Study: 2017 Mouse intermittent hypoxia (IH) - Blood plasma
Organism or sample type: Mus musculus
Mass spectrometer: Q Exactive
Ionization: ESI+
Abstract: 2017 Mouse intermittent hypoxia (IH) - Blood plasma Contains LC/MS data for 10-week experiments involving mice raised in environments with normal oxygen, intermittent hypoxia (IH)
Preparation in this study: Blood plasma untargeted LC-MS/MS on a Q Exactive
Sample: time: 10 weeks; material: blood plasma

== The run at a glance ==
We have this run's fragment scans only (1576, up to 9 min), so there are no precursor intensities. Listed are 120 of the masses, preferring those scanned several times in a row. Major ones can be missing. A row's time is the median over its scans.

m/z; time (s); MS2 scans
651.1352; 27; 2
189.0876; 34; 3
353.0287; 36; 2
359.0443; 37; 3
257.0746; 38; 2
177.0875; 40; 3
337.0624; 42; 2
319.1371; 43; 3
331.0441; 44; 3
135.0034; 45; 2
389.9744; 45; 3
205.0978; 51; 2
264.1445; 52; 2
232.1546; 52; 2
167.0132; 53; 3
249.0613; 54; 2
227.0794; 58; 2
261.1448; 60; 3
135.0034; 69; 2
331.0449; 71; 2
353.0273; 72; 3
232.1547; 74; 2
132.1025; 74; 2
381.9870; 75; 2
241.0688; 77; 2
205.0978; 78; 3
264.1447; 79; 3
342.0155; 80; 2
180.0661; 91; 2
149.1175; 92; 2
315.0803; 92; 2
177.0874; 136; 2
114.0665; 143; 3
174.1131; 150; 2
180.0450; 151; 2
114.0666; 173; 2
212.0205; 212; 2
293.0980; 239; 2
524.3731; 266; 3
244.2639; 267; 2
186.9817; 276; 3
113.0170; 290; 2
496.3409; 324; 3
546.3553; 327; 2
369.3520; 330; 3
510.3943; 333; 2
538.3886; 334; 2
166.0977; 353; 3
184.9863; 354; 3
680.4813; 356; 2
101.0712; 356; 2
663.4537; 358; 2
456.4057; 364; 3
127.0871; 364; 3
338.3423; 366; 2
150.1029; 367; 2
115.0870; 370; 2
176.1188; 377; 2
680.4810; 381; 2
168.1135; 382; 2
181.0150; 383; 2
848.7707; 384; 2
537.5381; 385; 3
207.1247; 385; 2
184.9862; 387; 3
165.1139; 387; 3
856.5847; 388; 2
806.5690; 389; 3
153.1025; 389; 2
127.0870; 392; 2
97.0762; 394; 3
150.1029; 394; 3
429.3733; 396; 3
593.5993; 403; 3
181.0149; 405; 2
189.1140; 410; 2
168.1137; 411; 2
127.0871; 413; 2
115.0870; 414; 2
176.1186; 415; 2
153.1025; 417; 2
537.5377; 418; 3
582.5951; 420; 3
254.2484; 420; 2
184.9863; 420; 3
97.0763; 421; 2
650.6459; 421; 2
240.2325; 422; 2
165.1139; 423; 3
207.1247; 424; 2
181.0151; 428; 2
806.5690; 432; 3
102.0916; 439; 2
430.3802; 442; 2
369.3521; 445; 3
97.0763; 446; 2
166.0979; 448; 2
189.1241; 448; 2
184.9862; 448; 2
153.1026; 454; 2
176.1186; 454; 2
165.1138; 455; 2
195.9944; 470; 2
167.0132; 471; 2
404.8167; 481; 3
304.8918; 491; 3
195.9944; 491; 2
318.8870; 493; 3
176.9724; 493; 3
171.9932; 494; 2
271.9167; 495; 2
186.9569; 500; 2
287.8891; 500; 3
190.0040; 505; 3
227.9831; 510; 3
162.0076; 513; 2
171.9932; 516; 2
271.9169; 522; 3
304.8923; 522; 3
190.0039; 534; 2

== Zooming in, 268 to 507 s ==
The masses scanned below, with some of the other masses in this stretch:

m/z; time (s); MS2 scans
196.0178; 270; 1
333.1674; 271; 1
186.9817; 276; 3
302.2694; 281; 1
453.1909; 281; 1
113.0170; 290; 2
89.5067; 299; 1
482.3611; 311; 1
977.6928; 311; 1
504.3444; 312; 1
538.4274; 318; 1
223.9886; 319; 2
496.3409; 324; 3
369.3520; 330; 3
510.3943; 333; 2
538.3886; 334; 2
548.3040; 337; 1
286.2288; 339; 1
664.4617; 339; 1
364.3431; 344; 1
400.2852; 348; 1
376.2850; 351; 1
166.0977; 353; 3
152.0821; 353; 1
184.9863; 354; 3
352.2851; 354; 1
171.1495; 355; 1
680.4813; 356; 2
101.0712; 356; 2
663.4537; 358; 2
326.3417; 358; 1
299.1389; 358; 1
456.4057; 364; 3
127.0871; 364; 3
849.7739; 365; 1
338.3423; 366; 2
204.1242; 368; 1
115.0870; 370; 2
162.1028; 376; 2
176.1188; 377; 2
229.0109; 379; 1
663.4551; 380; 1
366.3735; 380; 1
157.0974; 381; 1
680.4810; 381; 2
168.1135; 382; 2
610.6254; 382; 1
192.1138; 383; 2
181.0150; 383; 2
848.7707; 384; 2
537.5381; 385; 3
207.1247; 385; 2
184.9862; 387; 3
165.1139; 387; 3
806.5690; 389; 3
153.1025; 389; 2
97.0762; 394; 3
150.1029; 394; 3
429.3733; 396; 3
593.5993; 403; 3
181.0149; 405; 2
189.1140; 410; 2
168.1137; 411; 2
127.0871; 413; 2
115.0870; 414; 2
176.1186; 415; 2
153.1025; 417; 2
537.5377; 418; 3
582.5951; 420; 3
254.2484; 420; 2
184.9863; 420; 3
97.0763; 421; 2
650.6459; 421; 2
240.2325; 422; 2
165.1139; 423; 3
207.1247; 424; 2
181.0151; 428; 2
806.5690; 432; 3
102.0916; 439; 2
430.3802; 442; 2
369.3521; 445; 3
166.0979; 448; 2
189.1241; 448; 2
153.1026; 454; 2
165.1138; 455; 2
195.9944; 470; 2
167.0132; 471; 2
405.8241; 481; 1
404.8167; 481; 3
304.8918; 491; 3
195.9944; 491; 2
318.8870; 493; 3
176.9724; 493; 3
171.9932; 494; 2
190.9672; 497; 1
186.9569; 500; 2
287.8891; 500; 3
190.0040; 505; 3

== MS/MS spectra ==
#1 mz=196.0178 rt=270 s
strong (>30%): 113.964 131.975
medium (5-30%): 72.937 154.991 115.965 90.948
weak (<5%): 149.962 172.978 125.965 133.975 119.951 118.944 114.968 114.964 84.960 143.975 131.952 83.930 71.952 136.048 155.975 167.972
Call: Likely inorganic or metal-containing ion.

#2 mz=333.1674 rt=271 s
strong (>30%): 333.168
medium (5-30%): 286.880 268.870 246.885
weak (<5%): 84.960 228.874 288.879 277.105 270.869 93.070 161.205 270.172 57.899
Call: Losses from the precursor: C4H8 to 277.105. Small ions: 93.070 C7H9+.

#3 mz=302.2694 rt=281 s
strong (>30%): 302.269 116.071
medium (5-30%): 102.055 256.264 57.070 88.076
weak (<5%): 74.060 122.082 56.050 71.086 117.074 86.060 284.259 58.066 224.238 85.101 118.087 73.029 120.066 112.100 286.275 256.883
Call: Tentatively CCCCCCCCCCCCCNC(C(=O)O)C(C)O or a related isomer (C17H35NO3, [M+H]+).
Assigned peaks: 56.050 C3H6N+ | 57.070 C4H9+ | 58.066 C3H8N+ | 71.086 C5H11+ | 74.060 C3H8NO+ | 86.060 C4H8NO+ | 88.076 C4H10NO+ | 102.055 C4H8NO2+ | 116.071 C5H10NO2+ loss of C12H26O | 122.082 C4H12NO3+ loss of C13H24 | 224.238 C15H30N+ loss of C2H6O3 | 256.264 C16H34NO+ loss of CH2O2 | 284.259 C17H34NO2+ loss of H2O | 302.269 precursor

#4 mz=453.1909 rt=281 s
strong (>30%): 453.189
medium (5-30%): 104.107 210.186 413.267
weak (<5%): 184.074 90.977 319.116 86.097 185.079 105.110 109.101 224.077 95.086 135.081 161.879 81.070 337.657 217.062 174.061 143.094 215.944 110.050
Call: Small ions: 135.081 C9H11O+, 109.101 C8H13+, 104.107 C5H14NO+, 95.086 C7H11+, 86.097 C5H12N+, 81.070 C6H9+. Often a marker: 104.107 (choline); isomers are possible.

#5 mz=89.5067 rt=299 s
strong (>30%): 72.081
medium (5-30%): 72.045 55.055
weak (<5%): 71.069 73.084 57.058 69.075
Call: Unassigned.

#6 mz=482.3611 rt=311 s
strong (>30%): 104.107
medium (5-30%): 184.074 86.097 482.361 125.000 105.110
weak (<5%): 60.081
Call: Lipid LPC O-16:0 (C24H52NO6P, [M+H]+), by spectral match. Class: ether lysophosphatidylcholine.
Assigned peaks: 60.081 C3H10N+ | 86.097 C5H12N+ | 104.107 C5H14NO+ | 125.000 C2H6O4P+ | 184.074 C5H15NO4P+ | 482.361 precursor

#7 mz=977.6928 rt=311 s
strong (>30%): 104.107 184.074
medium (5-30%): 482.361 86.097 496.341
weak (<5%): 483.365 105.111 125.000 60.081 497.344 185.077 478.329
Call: Small ions: 104.107 C5H14NO+, 86.097 C5H12N+. Often a marker: 104.107 (choline); isomers are possible.

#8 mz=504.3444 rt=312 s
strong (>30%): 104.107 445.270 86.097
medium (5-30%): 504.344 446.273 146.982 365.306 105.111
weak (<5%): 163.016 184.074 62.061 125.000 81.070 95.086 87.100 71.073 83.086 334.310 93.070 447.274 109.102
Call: Elutes with scan 6, and together they fit one molecule, C24H52NO6P, as [M+H]+ there and [M+Na]+ here. Tentatively the lipid LPC O-16:0 (C24H52NO6P, [M+Na]+).
Assigned peaks: 86.097 C5H12N+ | 104.107 C5H14NO+ | 146.982 C2H5NaO4P+ | 365.306 C23H41O3+ | 445.270 C21H43NaO6P+ loss of C3H9N | 504.344 precursor

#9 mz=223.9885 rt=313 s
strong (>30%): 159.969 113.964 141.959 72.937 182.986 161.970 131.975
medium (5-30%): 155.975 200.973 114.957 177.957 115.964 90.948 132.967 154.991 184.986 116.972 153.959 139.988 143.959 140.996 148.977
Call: Likely inorganic or metal-containing ion.

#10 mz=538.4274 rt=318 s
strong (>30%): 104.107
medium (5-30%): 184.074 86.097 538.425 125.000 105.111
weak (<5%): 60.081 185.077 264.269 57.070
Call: C28H61NO6P+; most likely C28H60NO6P as [M+H]+. No structure assigned. Class: Glycerophospholipids.
Assigned peaks: 60.081 C3H10N+ | 86.097 C5H12N+ | 104.107 C5H14NO+ | 125.000 C2H6O4P+ | 184.074 C5H15NO4P+ | 538.425 precursor

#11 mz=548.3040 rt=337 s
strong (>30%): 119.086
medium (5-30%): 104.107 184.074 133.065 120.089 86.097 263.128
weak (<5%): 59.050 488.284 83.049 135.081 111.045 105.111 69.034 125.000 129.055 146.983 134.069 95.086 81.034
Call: Ion formula probably C33H42NO6+.
Assigned peaks: 119.086 C9H11+ | 133.065 C9H9O+ | 263.128 C15H19O4+

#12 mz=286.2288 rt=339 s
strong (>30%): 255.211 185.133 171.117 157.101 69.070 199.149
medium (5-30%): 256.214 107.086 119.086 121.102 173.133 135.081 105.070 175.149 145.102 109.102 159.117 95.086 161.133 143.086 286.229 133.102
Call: Small ions: 173.133 C13H17+, 171.117 C13H15+, 161.133 C12H17+, 159.117 C12H15+, 157.101 C12H13+, 145.102 C11H13+, 143.086 C11H11+, 133.102 C10H13+, 121.102 C9H13+, 119.086 C9H11+, 109.102 C8H13+, 107.086 C8H11+, 105.070 C8H9+, 95.086 C7H11+, 69.070 C5H9+.

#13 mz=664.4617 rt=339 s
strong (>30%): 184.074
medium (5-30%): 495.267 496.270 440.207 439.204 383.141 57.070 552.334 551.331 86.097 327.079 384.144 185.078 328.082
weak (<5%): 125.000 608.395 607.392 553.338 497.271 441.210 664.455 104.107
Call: Small ions: 86.097 C5H12N+, 57.070 C4H9+.

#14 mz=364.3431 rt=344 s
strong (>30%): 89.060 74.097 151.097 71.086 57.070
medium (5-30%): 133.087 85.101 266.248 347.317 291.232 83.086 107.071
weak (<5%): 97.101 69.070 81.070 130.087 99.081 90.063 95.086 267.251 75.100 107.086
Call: Ion formula probably C20H46NO4+.
Assigned peaks: 57.070 C4H9+ | 69.070 C5H9+ | 71.086 C5H11+ | 81.070 C6H9+ | 83.086 C6H11+ | 85.101 C6H13+ | 97.101 C7H13+ | 107.071 C4H11O3+ | 151.097 C6H15O4+ | 266.248 C17H32NO+ | 347.317 C20H43O4+ loss of NH3

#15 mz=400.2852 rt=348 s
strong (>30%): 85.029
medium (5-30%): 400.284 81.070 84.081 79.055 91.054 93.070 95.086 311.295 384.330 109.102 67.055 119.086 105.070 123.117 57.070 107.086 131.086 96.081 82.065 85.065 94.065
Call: Ion formula probably C25H38NO3+.
Assigned peaks: 57.070 C4H9+ | 67.055 C5H7+ | 79.055 C6H7+ | 81.070 C6H9+ | 82.065 C5H8N+ | 84.081 C5H10N+ | 85.029 C4H5O2+ | 85.065 C5H9O+ | 91.054 C7H7+ | 93.070 C7H9+ | 94.065 C6H8N+ | 95.086 C7H11+ | 96.081 C6H10N+ | 105.070 C8H9+ | 107.086 C8H11+ | 109.102 C8H13+ | 119.086 C9H11+ | 123.117 C9H15+ | 131.086 C10H11+ | 400.284 precursor

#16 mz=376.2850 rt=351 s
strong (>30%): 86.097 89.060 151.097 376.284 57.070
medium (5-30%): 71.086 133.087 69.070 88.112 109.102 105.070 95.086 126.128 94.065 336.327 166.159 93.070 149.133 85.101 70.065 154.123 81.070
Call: Ion formula probably C23H38NO3+.
Assigned peaks: 57.070 C4H9+ | 69.070 C5H9+ | 70.065 C4H8N+ | 71.086 C5H11+ | 81.070 C6H9+ | 85.101 C6H13+ | 86.097 C5H12N+ | 88.112 C5H14N+ | 93.070 C7H9+ | 94.065 C6H8N+ | 95.086 C7H11+ | 105.070 C8H9+ | 109.102 C8H13+ | 126.128 C8H16N+ | 149.133 C11H17+ | 154.123 C9H16NO+ | 166.159 C11H20N+ | 376.284 precursor

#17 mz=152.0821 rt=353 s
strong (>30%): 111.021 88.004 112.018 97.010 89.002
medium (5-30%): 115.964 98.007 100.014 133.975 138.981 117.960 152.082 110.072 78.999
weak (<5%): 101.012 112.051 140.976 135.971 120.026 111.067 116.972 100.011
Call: Ion formula probably C7H10N3O+. This spectrum alone may not be enough to confirm it. Much of the strong signal is not assigned to this ion.

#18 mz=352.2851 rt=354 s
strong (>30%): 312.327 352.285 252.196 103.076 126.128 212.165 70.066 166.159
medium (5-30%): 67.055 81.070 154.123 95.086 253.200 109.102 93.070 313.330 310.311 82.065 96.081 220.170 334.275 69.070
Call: Ion formula C21H38NO3+; adduct and structure open.
Assigned peaks: 67.055 C5H7+ | 69.070 C5H9+ | 70.066 C4H8N+ | 81.070 C6H9+ | 82.065 C5H8N+ | 93.070 C7H9+ | 95.086 C7H11+ | 96.081 C6H10N+ | 103.076 C5H11O2+ | 109.102 C8H13+ | 126.128 C8H16N+ | 154.123 C9H16NO+ loss of C12H22O2 | 166.159 C11H20N+ loss of C10H18O3 | 212.165 C12H22NO2+ loss of C9H16O | 220.170 C14H22NO+ loss of C7H16O2 | 252.196 C15H26NO2+ loss of C6H12O | 334.275 C21H36NO2+ loss of H2O | 352.285 precursor

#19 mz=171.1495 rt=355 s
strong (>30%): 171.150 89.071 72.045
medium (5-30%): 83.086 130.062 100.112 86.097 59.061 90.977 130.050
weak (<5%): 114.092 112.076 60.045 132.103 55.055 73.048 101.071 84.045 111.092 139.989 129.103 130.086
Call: C9H19N2O+; most likely C9H18N2O as [M+H]+. No structure assigned.
Ranked candidates for C9H18N2O [M+H]+: 3-Cyclohexyl-1,1-dimethylurea, CN(C)C(=O)NC1CCCCC1, p=45% | other, p=55%
Assigned peaks: 59.061 C2H7N2+ loss of C7H12O | 72.045 C3H6NO+ loss of C6H13N | 83.086 C6H11+ loss of C3H8N2O | 86.097 C5H12N+ loss of C4H7NO | 89.071 C3H9N2O+ loss of C6H10 | 100.112 C6H14N+ loss of C3H5NO | 112.076 C6H10NO+ loss of C3H9N | 114.092 C6H12NO+ loss of C3H7N | 171.150 precursor

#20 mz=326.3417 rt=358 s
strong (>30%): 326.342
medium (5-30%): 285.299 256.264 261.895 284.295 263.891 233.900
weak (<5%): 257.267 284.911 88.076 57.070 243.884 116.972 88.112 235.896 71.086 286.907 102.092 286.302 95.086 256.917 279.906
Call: Ion formula C21H44NO+; adduct and structure open.

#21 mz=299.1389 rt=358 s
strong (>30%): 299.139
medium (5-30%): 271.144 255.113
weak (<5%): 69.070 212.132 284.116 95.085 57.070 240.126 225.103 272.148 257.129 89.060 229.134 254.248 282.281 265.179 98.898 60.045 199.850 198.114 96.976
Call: Losses from the precursor: CO to 271.144, C2H2O to 257.129. Small ions: 95.085 C7H11+, 89.060 C4H9O2+, 69.070 C5H9+, 60.045 C2H6NO+, 57.070 C4H9+. Often a marker: 89.060 (polyethylene glycol unit); isomers are possible. Tentative formulas, best first: C17H19N2O3+ 0.43.

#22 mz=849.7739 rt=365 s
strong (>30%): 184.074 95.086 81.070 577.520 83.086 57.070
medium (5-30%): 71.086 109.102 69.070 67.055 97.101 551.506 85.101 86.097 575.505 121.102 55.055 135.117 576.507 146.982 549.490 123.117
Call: Small ions: 135.117 C10H15+, 123.117 C9H15+, 121.102 C9H13+, 109.102 C8H13+, 97.101 C7H13+, 95.086 C7H11+, 86.097 C5H12N+, 85.101 C6H13+, 83.086 C6H11+, 81.070 C6H9+, 71.086 C5H11+, 69.070 C5H9+, 67.055 C5H7+, 57.070 C4H9+, 55.055 C4H7+.

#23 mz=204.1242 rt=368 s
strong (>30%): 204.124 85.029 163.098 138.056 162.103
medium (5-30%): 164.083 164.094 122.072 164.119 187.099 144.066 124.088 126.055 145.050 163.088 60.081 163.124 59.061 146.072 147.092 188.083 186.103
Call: Ion formula C10H14N5+; adduct and structure open.

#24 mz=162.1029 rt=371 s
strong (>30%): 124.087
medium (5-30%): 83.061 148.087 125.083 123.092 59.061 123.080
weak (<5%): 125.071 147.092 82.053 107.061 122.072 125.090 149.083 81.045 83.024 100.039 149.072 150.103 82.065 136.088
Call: Ion formula probably C9H12N3+.
Assigned peaks: 59.061 C2H7N2+ loss of C7H5N | 83.061 C4H7N2+ loss of C5H5N | 123.092 C7H11N2+ loss of C2HN | 124.087 C6H10N3+ loss of C3H2 | 148.087 C8H10N3+ loss of CH2

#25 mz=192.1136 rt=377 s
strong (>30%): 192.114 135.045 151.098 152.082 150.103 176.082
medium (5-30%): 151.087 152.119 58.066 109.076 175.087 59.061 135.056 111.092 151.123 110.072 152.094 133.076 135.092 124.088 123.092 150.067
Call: Ion formula probably C10H14N3O+. This spectrum alone may not be enough to confirm it.
Assigned peaks: 58.066 C3H8N+ loss of C7H6N2O | 59.061 C2H7N2+ loss of C8H7NO | 109.076 C6H9N2+ loss of C4H5NO | 110.072 C5H8N3+ loss of C5H6O | 111.092 C6H11N2+ loss of C4H3NO | 123.092 C7H11N2+ loss of C3H3NO | 124.088 C6H10N3+ loss of C4H4O | 133.076 C8H9N2+ loss of C2H5NO | 135.056 C7H7N2O+ loss of C3H7N | 135.092 C8H11N2+ loss of C2H3NO | 150.067 C7H8N3O+ loss of C3H6 | 150.103 C8H12N3+ loss of C2H2O | 151.087 C8H11N2O+ loss of C2H3N | 152.082 C7H10N3O+ loss of C3H4 | 152.094 C8H12N2O+• | 175.087 C10H11N2O+ loss of NH3 | 176.082 C9H10N3O+ loss of CH4 | 192.114 precursor

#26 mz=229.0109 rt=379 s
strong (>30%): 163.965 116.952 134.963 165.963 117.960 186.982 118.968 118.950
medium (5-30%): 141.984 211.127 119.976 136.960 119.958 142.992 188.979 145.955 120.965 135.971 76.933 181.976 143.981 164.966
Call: Likely inorganic or metal-containing ion.

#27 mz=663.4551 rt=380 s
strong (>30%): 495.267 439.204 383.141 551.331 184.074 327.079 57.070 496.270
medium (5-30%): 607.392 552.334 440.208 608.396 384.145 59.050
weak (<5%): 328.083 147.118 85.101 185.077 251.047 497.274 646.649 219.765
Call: Losses from the precursor: C4H8 to 607.392. Small ions: 59.050 C3H7O+, 57.070 C4H9+.

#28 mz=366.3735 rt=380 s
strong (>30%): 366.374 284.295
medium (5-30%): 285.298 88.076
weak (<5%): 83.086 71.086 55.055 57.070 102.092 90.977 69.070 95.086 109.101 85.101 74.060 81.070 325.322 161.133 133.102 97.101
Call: [M+H]+ of C24H47NO; probably N-cyclohexyloctadecanamide, CCCCCCCCCCCCCCCCCC(=O)NC1CCCCC1 or a near isomer. Class: Fatty Acyls.
Assigned peaks: 71.086 C5H11+ | 83.086 C6H11+ | 88.076 C4H10NO+ | 284.295 C18H38NO+ loss of C6H10 | 366.374 precursor

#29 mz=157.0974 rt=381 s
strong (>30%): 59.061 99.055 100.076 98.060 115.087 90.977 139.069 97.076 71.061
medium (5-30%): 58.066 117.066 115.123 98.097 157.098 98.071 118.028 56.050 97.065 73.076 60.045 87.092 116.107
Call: C7H13N2O2+; most likely C7H12N2O2 as [M+H]+. No structure assigned.
Assigned peaks: 56.050 C3H6N+ loss of C4H7NO2 | 58.066 C3H8N+ loss of C4H5NO2 | 59.061 C2H7N2+ loss of C5H6O2 | 60.045 C2H6NO+ loss of C5H7NO | 71.061 C3H7N2+ loss of C4H6O2 | 73.076 C3H9N2+ loss of C4H4O2 | 87.092 C4H11N2+ loss of C3H2O2 | 97.065 C6H9O+ loss of CH4N2O | 97.076 C5H9N2+ loss of C2H4O2 | 98.060 C5H8NO+ loss of C2H5NO | 98.097 C6H12N+ loss of CHNO2 | 99.055 C4H7N2O+ loss of C3H6O | 100.076 C5H10NO+ loss of C2H3NO | 115.087 C5H11N2O+ loss of C2H2O | 117.066 C4H9N2O2+ loss of C3H4 | 157.098 precursor

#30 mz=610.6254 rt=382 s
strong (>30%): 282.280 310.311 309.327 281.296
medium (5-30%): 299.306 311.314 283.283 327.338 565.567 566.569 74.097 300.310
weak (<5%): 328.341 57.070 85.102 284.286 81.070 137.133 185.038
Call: Losses from the precursor: C2H7N to 565.567. Tentative formulas, best first: C38H80N3O2+ 0.76. Assuming C38H80N3O2+: fragment formulas: 565.567 C36H73N2O2+, 327.338 C20H43N2O+, 310.311 C20H40NO+, 309.327 C20H41N2+, 299.306 C18H39N2O+, 282.280 C18H36NO+, 281.296 C18H37N2+, 74.097 C4H12N+.

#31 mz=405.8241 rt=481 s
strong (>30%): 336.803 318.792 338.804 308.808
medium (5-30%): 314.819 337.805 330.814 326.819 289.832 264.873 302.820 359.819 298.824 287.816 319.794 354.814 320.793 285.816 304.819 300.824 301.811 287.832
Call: Likely inorganic or metal-containing ion.

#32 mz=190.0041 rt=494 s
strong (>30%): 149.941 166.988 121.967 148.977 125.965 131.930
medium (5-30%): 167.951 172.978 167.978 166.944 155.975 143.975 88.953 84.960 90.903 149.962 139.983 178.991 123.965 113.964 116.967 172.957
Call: Likely inorganic or metal-containing ion. A better scan would help confirm this.

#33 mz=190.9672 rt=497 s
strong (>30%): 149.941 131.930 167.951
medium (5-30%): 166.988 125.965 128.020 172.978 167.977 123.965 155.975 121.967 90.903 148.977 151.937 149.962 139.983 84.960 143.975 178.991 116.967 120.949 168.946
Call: Likely inorganic or metal-containing ion.

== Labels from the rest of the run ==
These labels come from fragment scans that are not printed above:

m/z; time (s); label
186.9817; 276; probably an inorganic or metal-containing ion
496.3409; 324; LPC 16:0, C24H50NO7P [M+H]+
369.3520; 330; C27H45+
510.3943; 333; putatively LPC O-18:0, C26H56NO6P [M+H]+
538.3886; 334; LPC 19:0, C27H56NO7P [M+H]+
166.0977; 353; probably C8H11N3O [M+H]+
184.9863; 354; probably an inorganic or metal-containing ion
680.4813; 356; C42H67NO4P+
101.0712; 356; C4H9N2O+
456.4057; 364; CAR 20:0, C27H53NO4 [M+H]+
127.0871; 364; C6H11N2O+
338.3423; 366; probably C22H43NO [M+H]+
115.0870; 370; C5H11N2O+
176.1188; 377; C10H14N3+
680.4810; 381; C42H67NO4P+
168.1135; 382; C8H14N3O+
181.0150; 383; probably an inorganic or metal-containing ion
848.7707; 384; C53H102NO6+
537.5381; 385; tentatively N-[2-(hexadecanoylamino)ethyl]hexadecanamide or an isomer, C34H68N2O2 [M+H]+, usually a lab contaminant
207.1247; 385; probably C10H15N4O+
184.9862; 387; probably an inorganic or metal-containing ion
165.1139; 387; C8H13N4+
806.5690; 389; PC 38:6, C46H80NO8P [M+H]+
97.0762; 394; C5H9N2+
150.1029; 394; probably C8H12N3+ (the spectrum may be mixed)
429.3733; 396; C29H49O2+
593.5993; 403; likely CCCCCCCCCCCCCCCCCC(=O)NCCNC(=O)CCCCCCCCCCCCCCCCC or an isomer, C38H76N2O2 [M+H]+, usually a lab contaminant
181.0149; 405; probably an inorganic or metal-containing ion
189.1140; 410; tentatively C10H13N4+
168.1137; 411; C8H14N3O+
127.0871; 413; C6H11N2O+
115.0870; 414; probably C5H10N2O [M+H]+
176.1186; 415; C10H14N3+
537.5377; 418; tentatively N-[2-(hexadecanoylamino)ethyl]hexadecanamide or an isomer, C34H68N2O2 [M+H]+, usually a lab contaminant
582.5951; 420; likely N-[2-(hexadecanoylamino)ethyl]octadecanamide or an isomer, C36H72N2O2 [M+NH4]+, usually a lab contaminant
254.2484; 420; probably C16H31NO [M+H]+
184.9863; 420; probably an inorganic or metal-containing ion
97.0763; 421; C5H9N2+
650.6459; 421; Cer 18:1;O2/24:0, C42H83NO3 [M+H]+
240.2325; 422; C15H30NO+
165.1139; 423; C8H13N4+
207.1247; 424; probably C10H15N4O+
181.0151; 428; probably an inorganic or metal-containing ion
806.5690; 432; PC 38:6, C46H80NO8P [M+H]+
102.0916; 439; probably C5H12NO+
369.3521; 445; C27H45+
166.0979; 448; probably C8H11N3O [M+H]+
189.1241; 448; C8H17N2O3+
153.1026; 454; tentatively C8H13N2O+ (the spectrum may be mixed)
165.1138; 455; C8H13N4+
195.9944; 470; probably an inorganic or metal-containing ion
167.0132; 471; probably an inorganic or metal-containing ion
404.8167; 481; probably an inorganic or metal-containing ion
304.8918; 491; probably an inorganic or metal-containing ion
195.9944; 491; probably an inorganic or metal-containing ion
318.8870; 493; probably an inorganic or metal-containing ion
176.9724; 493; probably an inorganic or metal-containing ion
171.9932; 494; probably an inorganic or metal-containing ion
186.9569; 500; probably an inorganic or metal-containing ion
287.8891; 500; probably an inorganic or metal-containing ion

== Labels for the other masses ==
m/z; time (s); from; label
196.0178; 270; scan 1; probably an inorganic or metal-containing ion
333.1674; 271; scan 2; not assigned
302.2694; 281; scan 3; tentatively CCCCCCCCCCCCCNC(C(=O)O)C(C)O or an isomer, C17H35NO3 [M+H]+
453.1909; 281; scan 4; not assigned
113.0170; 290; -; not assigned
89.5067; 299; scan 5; not assigned
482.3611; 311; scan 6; putatively LPC O-16:0, C24H52NO6P [M+H]+
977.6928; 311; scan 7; not assigned
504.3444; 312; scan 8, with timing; probably [M+Na]+ of the molecule that gives 482.3611 (putatively LPC O-16:0)
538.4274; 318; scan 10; probably C28H60NO6P [M+H]+
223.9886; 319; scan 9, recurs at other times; probably an inorganic or metal-containing ion (perhaps background, or a peak's tail)
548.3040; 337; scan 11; tentatively C33H42NO6+
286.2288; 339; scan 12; not assigned
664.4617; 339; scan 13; not assigned
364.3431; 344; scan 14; tentatively C20H46NO4+
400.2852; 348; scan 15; tentatively C25H38NO3+
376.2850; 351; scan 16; tentatively C23H38NO3+
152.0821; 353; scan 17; tentatively C7H10N3O+ (the spectrum may be mixed)
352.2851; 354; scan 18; C21H38NO3+
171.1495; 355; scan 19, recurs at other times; probably C9H18N2O [M+H]+ (perhaps background, or a peak's tail)
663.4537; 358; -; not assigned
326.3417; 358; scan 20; probably C21H44NO+
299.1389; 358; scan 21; not assigned
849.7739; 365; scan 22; not assigned
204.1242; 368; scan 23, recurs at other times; probably C10H14N5+ (perhaps background, or a peak's tail)
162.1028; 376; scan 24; tentatively C9H12N3+
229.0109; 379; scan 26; probably an inorganic or metal-containing ion
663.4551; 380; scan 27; not assigned
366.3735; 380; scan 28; likely N-cyclohexyloctadecanamide or an isomer, C24H47NO [M+H]+, usually a lab contaminant
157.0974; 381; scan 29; probably C7H12N2O2 [M+H]+
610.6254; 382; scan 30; not assigned
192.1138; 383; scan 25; tentatively C10H14N3O+
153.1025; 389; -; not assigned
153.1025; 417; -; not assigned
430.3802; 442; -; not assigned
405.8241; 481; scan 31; probably an inorganic or metal-containing ion
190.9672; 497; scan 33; probably an inorganic or metal-containing ion
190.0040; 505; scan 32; probably an inorganic or metal-containing ion

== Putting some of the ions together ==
- At 311 s, 2 masses probably come from one molecule, putatively LPC O-16:0 (C24H52NO6P): 482.3611 [M+H]+ and 504.3444 [M+Na]+.